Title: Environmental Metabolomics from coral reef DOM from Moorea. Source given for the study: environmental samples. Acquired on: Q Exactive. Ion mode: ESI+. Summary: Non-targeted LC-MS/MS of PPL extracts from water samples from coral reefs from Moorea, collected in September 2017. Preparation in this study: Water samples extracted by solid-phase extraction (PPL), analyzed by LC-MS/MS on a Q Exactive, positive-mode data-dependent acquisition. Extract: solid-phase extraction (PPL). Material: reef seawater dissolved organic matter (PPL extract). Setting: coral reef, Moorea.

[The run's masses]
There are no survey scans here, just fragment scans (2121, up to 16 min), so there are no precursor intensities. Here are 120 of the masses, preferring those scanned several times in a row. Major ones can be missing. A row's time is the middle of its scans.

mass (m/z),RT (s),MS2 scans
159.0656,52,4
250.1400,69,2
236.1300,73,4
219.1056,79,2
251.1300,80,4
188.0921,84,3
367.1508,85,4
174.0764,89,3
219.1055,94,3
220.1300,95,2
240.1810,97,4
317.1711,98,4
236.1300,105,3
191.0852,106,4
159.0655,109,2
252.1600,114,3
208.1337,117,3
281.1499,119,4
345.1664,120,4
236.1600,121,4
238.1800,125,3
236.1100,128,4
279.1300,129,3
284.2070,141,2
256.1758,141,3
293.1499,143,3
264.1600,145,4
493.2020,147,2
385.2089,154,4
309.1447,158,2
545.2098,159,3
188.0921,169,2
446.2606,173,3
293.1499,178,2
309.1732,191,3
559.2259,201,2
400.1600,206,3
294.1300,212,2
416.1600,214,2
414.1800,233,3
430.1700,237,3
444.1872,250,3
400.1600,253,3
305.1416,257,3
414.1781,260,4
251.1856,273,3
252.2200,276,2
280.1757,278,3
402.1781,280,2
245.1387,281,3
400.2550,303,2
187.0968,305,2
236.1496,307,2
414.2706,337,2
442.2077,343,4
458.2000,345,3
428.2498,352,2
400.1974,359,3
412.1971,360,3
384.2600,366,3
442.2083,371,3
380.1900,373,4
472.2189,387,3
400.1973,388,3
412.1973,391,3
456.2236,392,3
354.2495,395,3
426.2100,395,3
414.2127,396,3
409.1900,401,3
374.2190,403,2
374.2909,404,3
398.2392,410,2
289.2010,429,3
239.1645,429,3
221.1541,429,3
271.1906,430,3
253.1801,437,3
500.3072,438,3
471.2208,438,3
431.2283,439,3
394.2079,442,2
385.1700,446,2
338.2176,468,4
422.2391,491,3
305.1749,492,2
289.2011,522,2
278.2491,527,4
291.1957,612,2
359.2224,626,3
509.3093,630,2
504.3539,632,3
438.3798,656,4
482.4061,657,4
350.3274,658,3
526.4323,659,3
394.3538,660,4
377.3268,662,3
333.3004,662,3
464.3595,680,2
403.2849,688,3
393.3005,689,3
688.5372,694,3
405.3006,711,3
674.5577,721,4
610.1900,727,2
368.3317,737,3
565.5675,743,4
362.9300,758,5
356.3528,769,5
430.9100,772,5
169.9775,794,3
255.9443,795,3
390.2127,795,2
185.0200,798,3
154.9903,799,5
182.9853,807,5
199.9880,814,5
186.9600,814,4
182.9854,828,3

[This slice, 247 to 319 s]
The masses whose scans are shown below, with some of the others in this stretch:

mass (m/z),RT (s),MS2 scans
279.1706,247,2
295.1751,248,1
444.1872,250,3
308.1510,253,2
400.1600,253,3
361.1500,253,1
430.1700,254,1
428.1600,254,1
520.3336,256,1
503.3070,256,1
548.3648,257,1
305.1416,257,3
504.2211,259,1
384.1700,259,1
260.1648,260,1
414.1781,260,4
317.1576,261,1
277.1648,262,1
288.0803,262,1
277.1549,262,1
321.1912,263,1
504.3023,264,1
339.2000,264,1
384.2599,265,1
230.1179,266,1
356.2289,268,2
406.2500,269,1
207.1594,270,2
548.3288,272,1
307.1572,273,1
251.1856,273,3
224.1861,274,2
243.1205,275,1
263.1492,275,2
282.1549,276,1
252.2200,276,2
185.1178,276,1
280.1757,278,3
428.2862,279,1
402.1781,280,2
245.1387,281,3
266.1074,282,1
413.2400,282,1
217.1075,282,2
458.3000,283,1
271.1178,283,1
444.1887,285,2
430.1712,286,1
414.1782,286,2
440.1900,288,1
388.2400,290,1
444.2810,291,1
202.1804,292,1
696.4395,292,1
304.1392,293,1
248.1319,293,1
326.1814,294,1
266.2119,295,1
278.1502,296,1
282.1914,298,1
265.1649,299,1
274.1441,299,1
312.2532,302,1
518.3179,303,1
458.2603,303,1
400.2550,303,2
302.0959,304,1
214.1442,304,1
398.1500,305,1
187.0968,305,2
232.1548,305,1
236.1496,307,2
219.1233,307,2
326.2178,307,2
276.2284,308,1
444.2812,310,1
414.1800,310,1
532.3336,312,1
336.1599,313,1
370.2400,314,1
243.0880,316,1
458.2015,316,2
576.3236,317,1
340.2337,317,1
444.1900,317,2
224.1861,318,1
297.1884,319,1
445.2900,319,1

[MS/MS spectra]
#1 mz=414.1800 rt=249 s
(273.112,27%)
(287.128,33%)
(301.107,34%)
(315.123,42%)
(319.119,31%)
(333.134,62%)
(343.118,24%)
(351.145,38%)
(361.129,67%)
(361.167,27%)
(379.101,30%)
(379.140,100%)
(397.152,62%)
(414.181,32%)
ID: Reads as metal adduct ion. Confidence 0.74.

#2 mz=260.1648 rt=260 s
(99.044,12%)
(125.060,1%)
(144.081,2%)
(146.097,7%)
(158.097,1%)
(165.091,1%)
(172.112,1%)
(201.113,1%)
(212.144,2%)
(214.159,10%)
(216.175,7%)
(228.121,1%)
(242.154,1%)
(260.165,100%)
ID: The ion is C16H22NO2+. Confidence 0.99.
Peaks:
- 260.165 C16H22NO2+ (precursor)
- 242.154 C16H20NO+ (H2O lost)
- 216.175 C15H22N+ (CO2 lost)
- 214.159 C15H20N+ (CH2O2 lost)
- 212.144 C15H18N+ (CH4O2 lost)
- 172.112 C12H14N+ (C4H8O2 lost)
- 165.091 C10H13O2+ (C6H9N lost)
- 158.097 C11H12N+
- 146.097 C10H12N+
- 144.081 C10H10N+
- 125.060 C7H9O2+
- 99.044 C5H7O2+

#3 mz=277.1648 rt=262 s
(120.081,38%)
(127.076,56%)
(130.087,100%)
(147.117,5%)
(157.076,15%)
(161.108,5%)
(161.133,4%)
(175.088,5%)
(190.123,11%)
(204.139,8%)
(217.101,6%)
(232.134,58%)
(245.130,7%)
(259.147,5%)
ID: Low-mass fragments fit 161.108 C10H13N2+, 157.076 C10H9N2+, 130.087 C6H12NO2+, 127.076 C7H11O2+, 120.081 C8H10N+. Formula: undetermined. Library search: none.

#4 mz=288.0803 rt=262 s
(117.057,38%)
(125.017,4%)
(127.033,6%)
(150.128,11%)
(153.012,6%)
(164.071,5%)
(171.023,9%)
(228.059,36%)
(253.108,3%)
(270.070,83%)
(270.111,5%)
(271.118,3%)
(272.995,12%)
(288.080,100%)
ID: Ion C14H14N3O2S+, likely [M+H]+ of C14H13N3O2S; structure open. Confidence 0.98.
Peaks:
- 288.080 C14H14N3O2S+ (precursor)
- 270.070 C14H12N3OS+ (H2O lost)
- 228.059 C12H10N3S+ (C2H4O2 lost)
- 171.023 C6H7N2O2S+
- 164.071 C9H10NO2+
- 153.012 C6H5N2OS+
- 127.033 C5H7N2S+
- 125.017 C5H5N2S+
- 117.057 C8H7N+•

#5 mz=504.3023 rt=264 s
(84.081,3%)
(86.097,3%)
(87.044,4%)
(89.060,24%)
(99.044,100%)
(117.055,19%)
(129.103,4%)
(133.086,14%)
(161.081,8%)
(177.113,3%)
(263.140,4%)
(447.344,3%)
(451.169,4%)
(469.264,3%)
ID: Ion C21H46NO12+, likely [M+NH4]+ of C21H42O12; structure open. Confidence 0.90. Likely class: Carboxylic acids and derivatives.
Possible structures for C21H42O12 [M+NH4]+ (probability):
- 0.26 O=C(O)CCOCCOCCOCCOCCOCCOCCOCCOCCOCCO
- 0.07 O=C(CCOCCOCCOCCOCCOCCOCCOCCOCCO)OCCO (in silico)
- 0.67 something else
Peaks:
- 161.081 C7H13O4+
- 133.086 C6H13O3+
- 117.055 C5H9O3+
- 99.044 C5H7O2+
- 89.060 C4H9O2+

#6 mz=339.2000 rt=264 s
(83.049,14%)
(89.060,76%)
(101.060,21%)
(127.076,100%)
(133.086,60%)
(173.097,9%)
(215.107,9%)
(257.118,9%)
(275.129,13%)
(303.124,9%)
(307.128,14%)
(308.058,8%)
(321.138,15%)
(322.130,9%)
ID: Low-mass fragments fit 133.086 C6H13O3+, 127.076 C7H11O2+, 101.060 C5H9O2+, 89.060 C4H9O2+, 83.049 C5H7O+. Formula: undetermined. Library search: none.

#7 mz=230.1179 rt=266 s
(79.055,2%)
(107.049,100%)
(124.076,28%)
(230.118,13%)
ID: The ion is C14H16NO2+. Confidence 1.00.
Peaks:
- 230.118 C14H16NO2+ (precursor)
- 124.076 C7H10NO+
- 107.049 C7H7O+

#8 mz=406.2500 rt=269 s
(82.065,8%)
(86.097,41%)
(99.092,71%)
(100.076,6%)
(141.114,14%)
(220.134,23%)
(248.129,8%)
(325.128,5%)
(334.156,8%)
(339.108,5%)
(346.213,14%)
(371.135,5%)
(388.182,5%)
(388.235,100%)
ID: Low-mass fragments fit 141.114 C6H13N4+, 100.076 C5H10NO+, 99.092 C5H11N2+, 86.097 C5H12N+, 82.065 C5H8N+. Formula: undetermined. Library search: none.

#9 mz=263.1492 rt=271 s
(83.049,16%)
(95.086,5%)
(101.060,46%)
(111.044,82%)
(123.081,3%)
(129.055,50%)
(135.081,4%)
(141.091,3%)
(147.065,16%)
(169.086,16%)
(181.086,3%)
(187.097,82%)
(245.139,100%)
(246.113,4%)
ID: Ion C12H23O6+, likely [M+H]+ of C12H22O6; structure open. Confidence 0.99. Likely class: Fatty Acyls.
Peaks:
- 245.139 C12H21O5+ (H2O lost)
- 187.097 C9H15O4+ (C3H8O2 lost)
- 169.086 C9H13O3+
- 147.065 C6H11O4+
- 129.055 C6H9O3+
- 111.044 C6H7O2+
- 101.060 C5H9O2+
- 95.086 C7H11+
- 83.049 C5H7O+

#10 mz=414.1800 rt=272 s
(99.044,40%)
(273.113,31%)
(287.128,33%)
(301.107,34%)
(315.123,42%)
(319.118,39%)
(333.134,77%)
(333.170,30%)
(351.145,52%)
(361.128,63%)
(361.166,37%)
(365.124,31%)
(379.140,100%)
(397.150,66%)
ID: Reads as metal adduct ion. Confidence 0.74.

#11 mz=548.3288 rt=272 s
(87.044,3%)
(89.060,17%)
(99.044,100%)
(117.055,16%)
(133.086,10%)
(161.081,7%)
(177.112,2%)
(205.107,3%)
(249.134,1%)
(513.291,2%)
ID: Ion C23H50NO13+, likely [M+NH4]+ of C23H46O13; structure open. Confidence 0.96.
Possible structures for C23H46O13 [M+NH4]+ (probability):
- 0.13 O=C(O)CCOCCOCCOCCOCCOCCOCCOCCOCCOCCOCCO
- 0.08 O=C(CCOCCOCCOCCOCCOCCOCCOCCOCCOCCO)OCCO (in silico)
- 0.79 something else
Peaks:
- 161.081 C7H13O4+
- 133.086 C6H13O3+
- 117.055 C5H9O3+
- 99.044 C5H7O2+
- 89.060 C4H9O2+

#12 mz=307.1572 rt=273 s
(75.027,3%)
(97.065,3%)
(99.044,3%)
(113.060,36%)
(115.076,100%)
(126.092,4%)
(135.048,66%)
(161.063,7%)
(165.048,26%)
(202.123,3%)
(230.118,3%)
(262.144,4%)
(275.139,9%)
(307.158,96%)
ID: Low-mass fragments fit 115.076 C6H11O2+, 113.060 C6H9O2+. Formula: undetermined. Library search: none.

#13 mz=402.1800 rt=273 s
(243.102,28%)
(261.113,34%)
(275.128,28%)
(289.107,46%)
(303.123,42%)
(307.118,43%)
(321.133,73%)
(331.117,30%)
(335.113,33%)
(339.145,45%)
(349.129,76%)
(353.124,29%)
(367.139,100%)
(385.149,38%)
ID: Probably not a sample metabolite as such: calcium adduct ion, CaC17H32NO7+. Confidence 0.85.

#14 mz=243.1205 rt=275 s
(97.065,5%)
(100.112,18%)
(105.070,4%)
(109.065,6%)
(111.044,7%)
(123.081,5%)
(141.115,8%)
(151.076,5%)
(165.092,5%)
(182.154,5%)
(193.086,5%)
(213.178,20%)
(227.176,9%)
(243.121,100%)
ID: The ion is C10H20NaO5+. This ion alone may not settle the call.

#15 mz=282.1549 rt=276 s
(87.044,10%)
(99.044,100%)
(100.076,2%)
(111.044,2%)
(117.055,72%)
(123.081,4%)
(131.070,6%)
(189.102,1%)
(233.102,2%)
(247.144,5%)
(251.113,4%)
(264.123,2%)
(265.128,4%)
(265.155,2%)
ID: Ion C11H24NO7+, likely [M+NH4]+ of C11H20O7; structure open. Confidence 0.79.
Peaks:
- 265.128 C11H21O7+ (NH3 lost)
- 131.070 C6H11O3+
- 123.081 C8H11O+
- 117.055 C5H9O3+
- 99.044 C5H7O2+
- 87.044 C4H7O2+

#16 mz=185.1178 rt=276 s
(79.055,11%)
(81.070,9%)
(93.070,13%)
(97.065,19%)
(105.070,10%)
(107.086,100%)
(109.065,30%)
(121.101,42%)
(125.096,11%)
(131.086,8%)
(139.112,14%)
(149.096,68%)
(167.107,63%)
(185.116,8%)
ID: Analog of Loliolide (CC1(C)CC(O)CC2(C)OC(=O)C=C12); mass difference -12.0000, -C. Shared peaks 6, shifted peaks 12. Ion C10H17O3+, neutral C10H16O3. The link is tentative.
Peaks:
- 185.116 C10H17O3+ (precursor)
- 167.107 C10H15O2+ (H2O lost)
- 149.096 C10H13O+ (2 H2O lost)
- 139.112 C9H15O+ (CH2O2 lost)
- 131.086 C10H11+ (3 H2O lost)
- 125.096 C8H13O+ (C2H4O2 lost)
- 121.101 C9H13+ (CH2O2 + H2O lost)
- 109.065 C7H9O+ (C3H8O2 lost)
- 107.086 C8H11+ (C2H6O3 lost)
- 105.070 C8H9+
- 97.065 C6H9O+ (C4H8O2 lost)
- 93.070 C7H9+ (C3H8O3 lost)
- 81.070 C6H9+
- 79.055 C6H7+

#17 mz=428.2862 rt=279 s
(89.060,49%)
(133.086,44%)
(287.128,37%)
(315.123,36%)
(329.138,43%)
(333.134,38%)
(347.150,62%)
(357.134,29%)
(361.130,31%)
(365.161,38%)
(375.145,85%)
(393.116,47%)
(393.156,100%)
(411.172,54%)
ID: The ion is C19H42NO9+. This scan alone may not settle the call. Much of the strong signal is not assigned to this ion.

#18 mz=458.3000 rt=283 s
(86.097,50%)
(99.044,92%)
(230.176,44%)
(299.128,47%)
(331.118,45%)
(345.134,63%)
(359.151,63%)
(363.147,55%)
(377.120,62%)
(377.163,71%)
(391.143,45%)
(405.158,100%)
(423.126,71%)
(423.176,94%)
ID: Tentative composition C24H41N3NaO4+. This ion alone may not settle the call. Much of the strong signal is not assigned to this ion.

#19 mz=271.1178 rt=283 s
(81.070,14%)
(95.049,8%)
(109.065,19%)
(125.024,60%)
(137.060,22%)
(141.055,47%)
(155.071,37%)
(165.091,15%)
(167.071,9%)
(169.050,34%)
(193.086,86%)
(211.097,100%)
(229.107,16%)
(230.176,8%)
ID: Ion C13H19O6+, likely [M+H]+ of C13H18O6; structure open. Confidence 0.99.
Possible structures for C13H18O6 [M+H]+ (probability):
- 0.12 CC(=O)OC(C)CC(O)Cc1cc(O)c(C)c(=O)o1 (in silico)
- 0.88 something else
Peaks:
- 229.107 C11H17O5+ (C2H2O lost)
- 211.097 C11H15O4+ (C2H4O2 lost)
- 193.086 C11H13O3+ (C2H6O3 lost)
- 169.050 C8H9O4+
- 167.071 C9H11O3+
- 165.091 C10H13O2+
- 155.071 C8H11O3+
- 141.055 C7H9O3+
- 137.060 C8H9O2+
- 125.024 C6H5O3+
- 109.065 C7H9O+
- 95.049 C6H7O+
- 81.070 C6H9+

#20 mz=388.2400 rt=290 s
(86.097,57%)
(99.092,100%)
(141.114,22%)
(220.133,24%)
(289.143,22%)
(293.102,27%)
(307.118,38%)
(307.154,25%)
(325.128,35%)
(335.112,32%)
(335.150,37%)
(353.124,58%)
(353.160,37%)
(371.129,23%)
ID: Low-mass fragments fit 141.114 C6H13N4+, 99.092 C5H11N2+, 86.097 C5H12N+. Formula: undetermined. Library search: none.

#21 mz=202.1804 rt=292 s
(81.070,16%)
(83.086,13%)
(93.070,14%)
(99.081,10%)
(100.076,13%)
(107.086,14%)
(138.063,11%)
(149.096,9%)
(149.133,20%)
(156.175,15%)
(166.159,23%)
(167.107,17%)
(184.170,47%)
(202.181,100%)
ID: Ion C11H24NO2+, likely [M+H]+ of C11H23NO2; structure open. Confidence 0.88.
Peaks:
- 202.181 C11H24NO2+ (precursor)
- 184.170 C11H22NO+ (H2O lost)
- 166.159 C11H20N+ (2 H2O lost)
- 156.175 C10H22N+ (CH2O2 lost)
- 149.133 C11H17+ (2 H2O + NH3 lost)
- 107.086 C8H11+
- 100.076 C5H10NO+
- 99.081 C6H11O+
- 93.070 C7H9+
- 83.086 C6H11+
- 81.070 C6H9+

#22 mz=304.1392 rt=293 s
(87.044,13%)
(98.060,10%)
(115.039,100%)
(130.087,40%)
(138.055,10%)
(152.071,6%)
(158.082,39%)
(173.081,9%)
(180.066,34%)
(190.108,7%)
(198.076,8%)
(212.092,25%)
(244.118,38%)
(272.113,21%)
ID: Ion C13H22NO7+, likely [M+H]+ of C13H21NO7; structure open. Confidence 0.98. Likely class: Carboxylic acids and derivatives.
Peaks:
- 272.113 C12H18NO6+ (CH4O lost)
- 244.118 C11H18NO5+ (C2H4O2 lost)
- 212.092 C10H14NO4+ (C3H8O3 lost)
- 198.076 C9H12NO4+
- 190.108 C8H16NO4+
- 173.081 C8H13O4+
- 158.082 C7H12NO3+
- 152.071 C8H10NO2+
- 138.055 C7H8NO2+
- 130.087 C6H12NO2+
- 115.039 C5H7O3+
- 98.060 C5H8NO+
- 87.044 C4H7O2+

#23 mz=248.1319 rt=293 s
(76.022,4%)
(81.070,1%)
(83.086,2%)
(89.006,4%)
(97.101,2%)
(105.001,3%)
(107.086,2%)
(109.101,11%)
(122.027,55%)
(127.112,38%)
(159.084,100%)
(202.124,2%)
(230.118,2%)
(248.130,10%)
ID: The ion is C11H22NO3S+. Confidence 1.00. Likely class: Carboxylic acids and derivatives.
Peaks:
- 248.130 C11H22NO3S+ (precursor)
- 159.084 C8H15OS+ (C3H7NO2 lost)
- 127.112 C8H15O+
- 122.027 C3H8NO2S+
- 109.101 C8H13+
- 76.022 C2H6NS+

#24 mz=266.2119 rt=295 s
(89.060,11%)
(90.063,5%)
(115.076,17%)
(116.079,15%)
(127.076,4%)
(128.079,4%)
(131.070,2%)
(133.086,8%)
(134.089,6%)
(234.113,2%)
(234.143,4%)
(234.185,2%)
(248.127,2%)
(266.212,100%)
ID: Tentative composition C16H28NO2+.

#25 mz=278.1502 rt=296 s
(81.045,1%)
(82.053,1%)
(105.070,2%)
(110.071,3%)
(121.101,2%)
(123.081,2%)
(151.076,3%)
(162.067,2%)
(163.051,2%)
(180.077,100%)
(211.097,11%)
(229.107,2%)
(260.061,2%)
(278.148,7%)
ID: Ranked ion formulas (unconfirmed): C14H20N3O3+, score 0.49. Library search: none.

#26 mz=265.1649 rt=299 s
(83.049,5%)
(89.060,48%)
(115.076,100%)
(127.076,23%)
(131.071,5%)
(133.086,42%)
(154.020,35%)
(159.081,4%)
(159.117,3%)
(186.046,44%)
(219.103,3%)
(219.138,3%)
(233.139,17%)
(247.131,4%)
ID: The ion is C12H25O6+. Confidence 1.00.
Peaks:
- 233.139 C11H21O5+ (CH4O lost)
- 133.086 C6H13O3+
- 131.071 C6H11O3+
- 127.076 C7H11O2+
- 115.076 C6H11O2+
- 89.060 C4H9O2+
- 83.049 C5H7O+

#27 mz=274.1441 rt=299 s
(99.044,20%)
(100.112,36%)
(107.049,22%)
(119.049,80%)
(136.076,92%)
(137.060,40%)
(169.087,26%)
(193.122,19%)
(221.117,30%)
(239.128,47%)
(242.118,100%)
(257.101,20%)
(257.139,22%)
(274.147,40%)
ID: Ion C16H20NO3+, likely [M+H]+ of C16H19NO3; structure open. Confidence 0.91.
Peaks:
- 274.147 C16H20NO3+ (precursor)
- 242.118 C15H16NO2+ (CH4O lost)
- 221.117 C13H17O3+ (C3H3N lost)
- 193.122 C12H17O2+ (C4H3NO lost)
- 169.087 C9H13O3+
- 137.060 C8H9O2+
- 136.076 C8H10NO+
- 119.049 C8H7O+
- 107.049 C7H7O+
- 100.112 C6H14N+
- 99.044 C5H7O2+

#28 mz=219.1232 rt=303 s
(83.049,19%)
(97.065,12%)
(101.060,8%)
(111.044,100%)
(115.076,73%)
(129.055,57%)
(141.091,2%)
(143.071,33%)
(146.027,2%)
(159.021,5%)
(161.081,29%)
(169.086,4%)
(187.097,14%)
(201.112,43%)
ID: Ion C10H19O5+, likely [M+H]+ of C10H18O5; structure open. Confidence 0.99.
Possible structures for C10H18O5 [M+H]+ (probability):
- 0.13 6-O-(3-hydroxypropyl) 1-O-methyl hexanedioate, COC(=O)CCCCC(=O)OCCCO
- 0.10 7-(3-hydroxypropoxy)-7-oxoheptanoic acid, O=C(O)CCCCCC(=O)OCCCO (in silico)
- 0.04 7-(2-methoxyethoxy)-7-oxoheptanoic acid, COCCOC(=O)CCCCCC(=O)O
- 0.73 something else
Peaks:
- 201.112 C10H17O4+ (H2O lost)
- 187.097 C9H15O4+ (CH4O lost)
- 161.081 C7H13O4+ (C3H6O lost)
- 143.071 C7H11O3+ (C3H8O2 lost)
- 129.055 C6H9O3+ (C4H10O2 lost)
- 115.076 C6H11O2+
- 111.044 C6H7O2+
- 101.060 C5H9O2+
- 97.065 C6H9O+
- 83.049 C5H7O+

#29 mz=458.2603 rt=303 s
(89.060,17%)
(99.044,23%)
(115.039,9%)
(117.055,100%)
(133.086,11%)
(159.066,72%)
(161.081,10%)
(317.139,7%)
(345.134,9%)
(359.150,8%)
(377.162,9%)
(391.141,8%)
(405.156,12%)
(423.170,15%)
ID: Ion C19H40NO11+, likely [M+NH4]+ of C19H36O11; structure open. Confidence 0.99.
Possible structures (probability):
- 0.05 COC(=O)CCOCCOCCOCCOCCOCCOCCOCC(=O)OC as [M+NH4]+
- 0.04 COC(=O)COCCOCCOCCOCCOCCOCCOCCOC(C)=O as [M+NH4]+
- 0.03 NOCCOCCOCCOCCOCCOCCOCCOCCOCCC(=O)O as [M+H]+
- 0.88 something else
Peaks:
- 161.081 C7H13O4+
- 159.066 C7H11O4+
- 133.086 C6H13O3+
- 117.055 C5H9O3+
- 115.039 C5H7O3+
- 99.044 C5H7O2+
- 89.060 C4H9O2+

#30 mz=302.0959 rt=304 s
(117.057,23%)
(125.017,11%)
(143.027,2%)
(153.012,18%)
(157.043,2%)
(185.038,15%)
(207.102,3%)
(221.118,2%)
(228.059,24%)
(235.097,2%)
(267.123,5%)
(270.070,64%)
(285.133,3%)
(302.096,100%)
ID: Ion C15H16N3O2S+, likely [M+H]+ of C15H15N3O2S; structure open. Confidence 0.95.
Peaks:
- 302.096 C15H16N3O2S+ (precursor)
- 270.070 C14H12N3OS+ (CH4O lost)
- 228.059 C12H10N3S+ (C3H6O2 lost)
- 185.038 C7H9N2O2S+
- 153.012 C6H5N2OS+
- 125.017 C5H5N2S+
- 117.057 C8H7N+•

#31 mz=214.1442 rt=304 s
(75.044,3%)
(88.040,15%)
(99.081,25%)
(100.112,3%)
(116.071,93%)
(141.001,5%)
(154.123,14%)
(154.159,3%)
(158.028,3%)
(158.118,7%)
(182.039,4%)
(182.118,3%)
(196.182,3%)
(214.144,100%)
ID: The ion is C11H20NO3+. Confidence 1.00. Likely class: Carboxylic acids and derivatives.
Peaks:
- 214.144 C11H20NO3+ (precursor)
- 158.118 C8H16NO2+ (C3H4O lost)
- 154.123 C9H16NO+ (C2H4O2 lost)
- 116.071 C5H10NO2+ (C6H10O lost)
- 99.081 C6H11O+
- 88.040 C3H6NO2+

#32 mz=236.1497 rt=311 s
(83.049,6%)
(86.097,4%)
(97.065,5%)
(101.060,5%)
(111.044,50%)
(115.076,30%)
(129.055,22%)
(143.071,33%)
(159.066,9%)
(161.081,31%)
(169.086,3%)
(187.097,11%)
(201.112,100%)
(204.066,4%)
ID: Comes out with scan 28, and together they fit one molecule, C10H18O5, as [M+H]+ there and [M+NH4]+ here. So this ion is probably C10H22NO5+.
Peaks:
- 201.112 C10H17O4+ (H2O + NH3 lost)
- 187.097 C9H15O4+
- 161.081 C7H13O4+ (C3H9NO lost)
- 159.066 C7H11O4+
- 143.071 C7H11O3+
- 129.055 C6H9O3+
- 115.076 C6H11O2+
- 111.044 C6H7O2+
- 101.060 C5H9O2+
- 97.065 C6H9O+
- 83.049 C5H7O+

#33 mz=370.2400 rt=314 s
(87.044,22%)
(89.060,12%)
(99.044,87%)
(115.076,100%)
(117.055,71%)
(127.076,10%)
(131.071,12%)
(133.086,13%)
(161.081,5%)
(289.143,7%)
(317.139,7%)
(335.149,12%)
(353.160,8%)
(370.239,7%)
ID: Low-mass fragments fit 161.081 C7H13O4+, 133.086 C6H13O3+, 131.071 C6H11O3+, 127.076 C7H11O2+, 117.055 C5H9O3+, 115.076 C6H11O2+, 99.044 C5H7O2+, 89.060 C4H9O2+, 87.044 C4H7O2+. Formula: undetermined. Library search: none.

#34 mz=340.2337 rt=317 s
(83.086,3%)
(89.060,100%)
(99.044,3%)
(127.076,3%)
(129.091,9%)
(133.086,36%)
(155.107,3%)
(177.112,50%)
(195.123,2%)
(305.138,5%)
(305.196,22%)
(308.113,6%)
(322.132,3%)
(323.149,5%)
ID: Ion C15H34NO7+, likely [M+NH4]+ of C15H30O7; structure open. Confidence 0.96.
Peaks:
- 305.196 C15H29O6+ (H2O + NH3 lost)
- 177.112 C8H17O4+
- 133.086 C6H13O3+
- 129.091 C7H13O2+
- 89.060 C4H9O2+

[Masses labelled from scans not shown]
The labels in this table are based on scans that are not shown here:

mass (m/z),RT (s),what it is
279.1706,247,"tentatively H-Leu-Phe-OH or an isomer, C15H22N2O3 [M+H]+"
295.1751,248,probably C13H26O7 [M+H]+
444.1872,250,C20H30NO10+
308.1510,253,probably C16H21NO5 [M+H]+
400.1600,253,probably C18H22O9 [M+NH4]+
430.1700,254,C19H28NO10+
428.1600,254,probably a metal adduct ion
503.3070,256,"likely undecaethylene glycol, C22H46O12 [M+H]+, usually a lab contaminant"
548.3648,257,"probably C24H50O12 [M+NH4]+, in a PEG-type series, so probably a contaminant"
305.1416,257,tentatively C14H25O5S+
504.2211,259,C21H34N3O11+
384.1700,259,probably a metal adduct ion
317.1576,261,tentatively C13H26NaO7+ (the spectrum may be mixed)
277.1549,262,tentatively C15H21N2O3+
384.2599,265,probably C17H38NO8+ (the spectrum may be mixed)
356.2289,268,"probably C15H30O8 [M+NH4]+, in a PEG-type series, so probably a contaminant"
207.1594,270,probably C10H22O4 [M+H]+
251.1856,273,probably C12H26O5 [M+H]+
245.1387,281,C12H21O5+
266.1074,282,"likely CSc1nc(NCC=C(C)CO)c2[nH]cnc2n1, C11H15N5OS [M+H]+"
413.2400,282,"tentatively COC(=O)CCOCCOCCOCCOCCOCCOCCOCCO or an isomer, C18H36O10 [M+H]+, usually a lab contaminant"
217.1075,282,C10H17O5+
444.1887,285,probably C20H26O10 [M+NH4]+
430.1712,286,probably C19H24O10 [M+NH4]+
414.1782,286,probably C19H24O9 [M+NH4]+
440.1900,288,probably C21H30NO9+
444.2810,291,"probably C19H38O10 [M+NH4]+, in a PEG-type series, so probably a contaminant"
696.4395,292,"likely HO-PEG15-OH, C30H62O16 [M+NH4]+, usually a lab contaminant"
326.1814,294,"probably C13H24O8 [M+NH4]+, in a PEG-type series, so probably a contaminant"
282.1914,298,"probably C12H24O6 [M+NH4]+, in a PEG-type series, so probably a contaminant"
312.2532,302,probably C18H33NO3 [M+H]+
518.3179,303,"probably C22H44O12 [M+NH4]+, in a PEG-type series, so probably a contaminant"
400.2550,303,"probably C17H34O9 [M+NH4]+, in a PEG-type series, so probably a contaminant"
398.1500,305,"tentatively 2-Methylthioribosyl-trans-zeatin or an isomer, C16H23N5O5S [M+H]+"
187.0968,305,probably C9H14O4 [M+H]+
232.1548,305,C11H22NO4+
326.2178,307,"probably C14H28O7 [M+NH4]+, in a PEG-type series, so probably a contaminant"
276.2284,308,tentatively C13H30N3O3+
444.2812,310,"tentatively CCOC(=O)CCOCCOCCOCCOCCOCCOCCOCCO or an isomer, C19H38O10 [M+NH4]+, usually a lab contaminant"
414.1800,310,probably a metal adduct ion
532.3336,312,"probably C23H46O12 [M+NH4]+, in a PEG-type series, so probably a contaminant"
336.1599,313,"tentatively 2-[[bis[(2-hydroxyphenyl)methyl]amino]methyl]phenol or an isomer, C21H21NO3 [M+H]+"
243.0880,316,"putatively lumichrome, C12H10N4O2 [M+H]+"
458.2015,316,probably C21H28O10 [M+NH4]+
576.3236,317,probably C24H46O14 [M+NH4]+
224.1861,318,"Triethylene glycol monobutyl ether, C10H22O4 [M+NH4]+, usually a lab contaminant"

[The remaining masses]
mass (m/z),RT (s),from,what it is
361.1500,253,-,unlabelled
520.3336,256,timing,"probably [M+NH4]+ of the molecule that gives 503.3070 (likely undecaethylene glycol), usually a lab contaminant"
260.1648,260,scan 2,C16H22NO2+
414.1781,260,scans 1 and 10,probably a metal adduct ion
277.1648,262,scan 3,unlabelled
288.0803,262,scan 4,probably C14H13N3O2S [M+H]+
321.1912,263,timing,"probably [M+H-H2O]+ of the molecule that gives 356.2289 (C15H30O8), in a PEG-type series, so probably a contaminant"
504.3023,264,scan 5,"probably C21H42O12 [M+NH4]+, in a PEG-type series, so probably a contaminant"
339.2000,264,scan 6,unlabelled
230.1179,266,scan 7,C14H16NO2+
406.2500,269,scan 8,unlabelled
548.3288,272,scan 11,"probably C23H46O13 [M+NH4]+, in a PEG-type series, so probably a contaminant"
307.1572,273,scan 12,unlabelled
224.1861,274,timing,probably [M+NH4]+ of the molecule that gives 207.1594 (C10H22O4)
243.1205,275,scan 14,probably C10H20NaO5+
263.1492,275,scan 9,probably C12H22O6 [M+H]+
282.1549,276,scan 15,"probably C11H20O7 [M+NH4]+, in a PEG-type series, so probably a contaminant"
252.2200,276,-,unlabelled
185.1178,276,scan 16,C10H17O3+
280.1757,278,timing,probably [M+NH4]+ of the molecule that gives 263.1492 (C12H22O6)
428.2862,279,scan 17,probably C19H42NO9+ (the spectrum may be mixed)
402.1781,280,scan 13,probably a calcium adduct ion
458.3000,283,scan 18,tentatively C24H41N3NaO4+ (the spectrum may be mixed)
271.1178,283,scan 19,probably C13H18O6 [M+H]+
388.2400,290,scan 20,unlabelled
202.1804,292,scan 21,probably C11H23NO2 [M+H]+
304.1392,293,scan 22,probably C13H21NO7 [M+H]+
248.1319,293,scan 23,C11H22NO3S+
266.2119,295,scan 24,tentatively C16H28NO2+
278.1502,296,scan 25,unlabelled
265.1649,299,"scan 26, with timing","probably [M+H]+ of the molecule that gives 282.1914 (C12H24O6), in a PEG-type series, so probably a contaminant"
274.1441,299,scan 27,probably C16H19NO3 [M+H]+
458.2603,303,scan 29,"probably C19H36O11 [M+NH4]+, in a PEG-type series, so probably a contaminant"
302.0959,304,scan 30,probably C15H15N3O2S [M+H]+
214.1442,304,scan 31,C11H20NO3+
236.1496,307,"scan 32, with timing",probably [M+NH4]+ of the molecule that gives 219.1233 (C10H18O5)
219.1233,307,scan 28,probably C10H18O5 [M+H]+
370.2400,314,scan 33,unlabelled
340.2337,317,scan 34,"probably C15H30O7 [M+NH4]+, in a PEG-type series, so probably a contaminant"
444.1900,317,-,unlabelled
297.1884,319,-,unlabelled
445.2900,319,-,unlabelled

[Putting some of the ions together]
- At 256 s, 2 masses probably come from one molecule, likely undecaethylene glycol (C22H46O12), usually a lab contaminant: 503.3070 [M+H]+ and 520.3336 [M+NH4]+.
- At 268 s, 2 masses probably come from one molecule, C15H30O8, in a PEG-type series, so probably a contaminant: 356.2289 [M+NH4]+ and 321.1912 [M+H-H2O]+.
- At 270 s, 2 masses probably come from one molecule, C10H22O4: 207.1594 [M+H]+ and 224.1861 [M+NH4]+.
- At 275 s, 2 masses probably come from one molecule, C12H22O6: 263.1492 [M+H]+ and 280.1757 [M+NH4]+.
- At 298 s, 2 masses probably come from one molecule, C12H24O6, in a PEG-type series, so probably a contaminant: 282.1914 [M+NH4]+ and 265.1649 [M+H]+.
- At 307 s, 2 masses probably come from one molecule, C10H18O5: 219.1233 [M+H]+ and 236.1496 [M+NH4]+.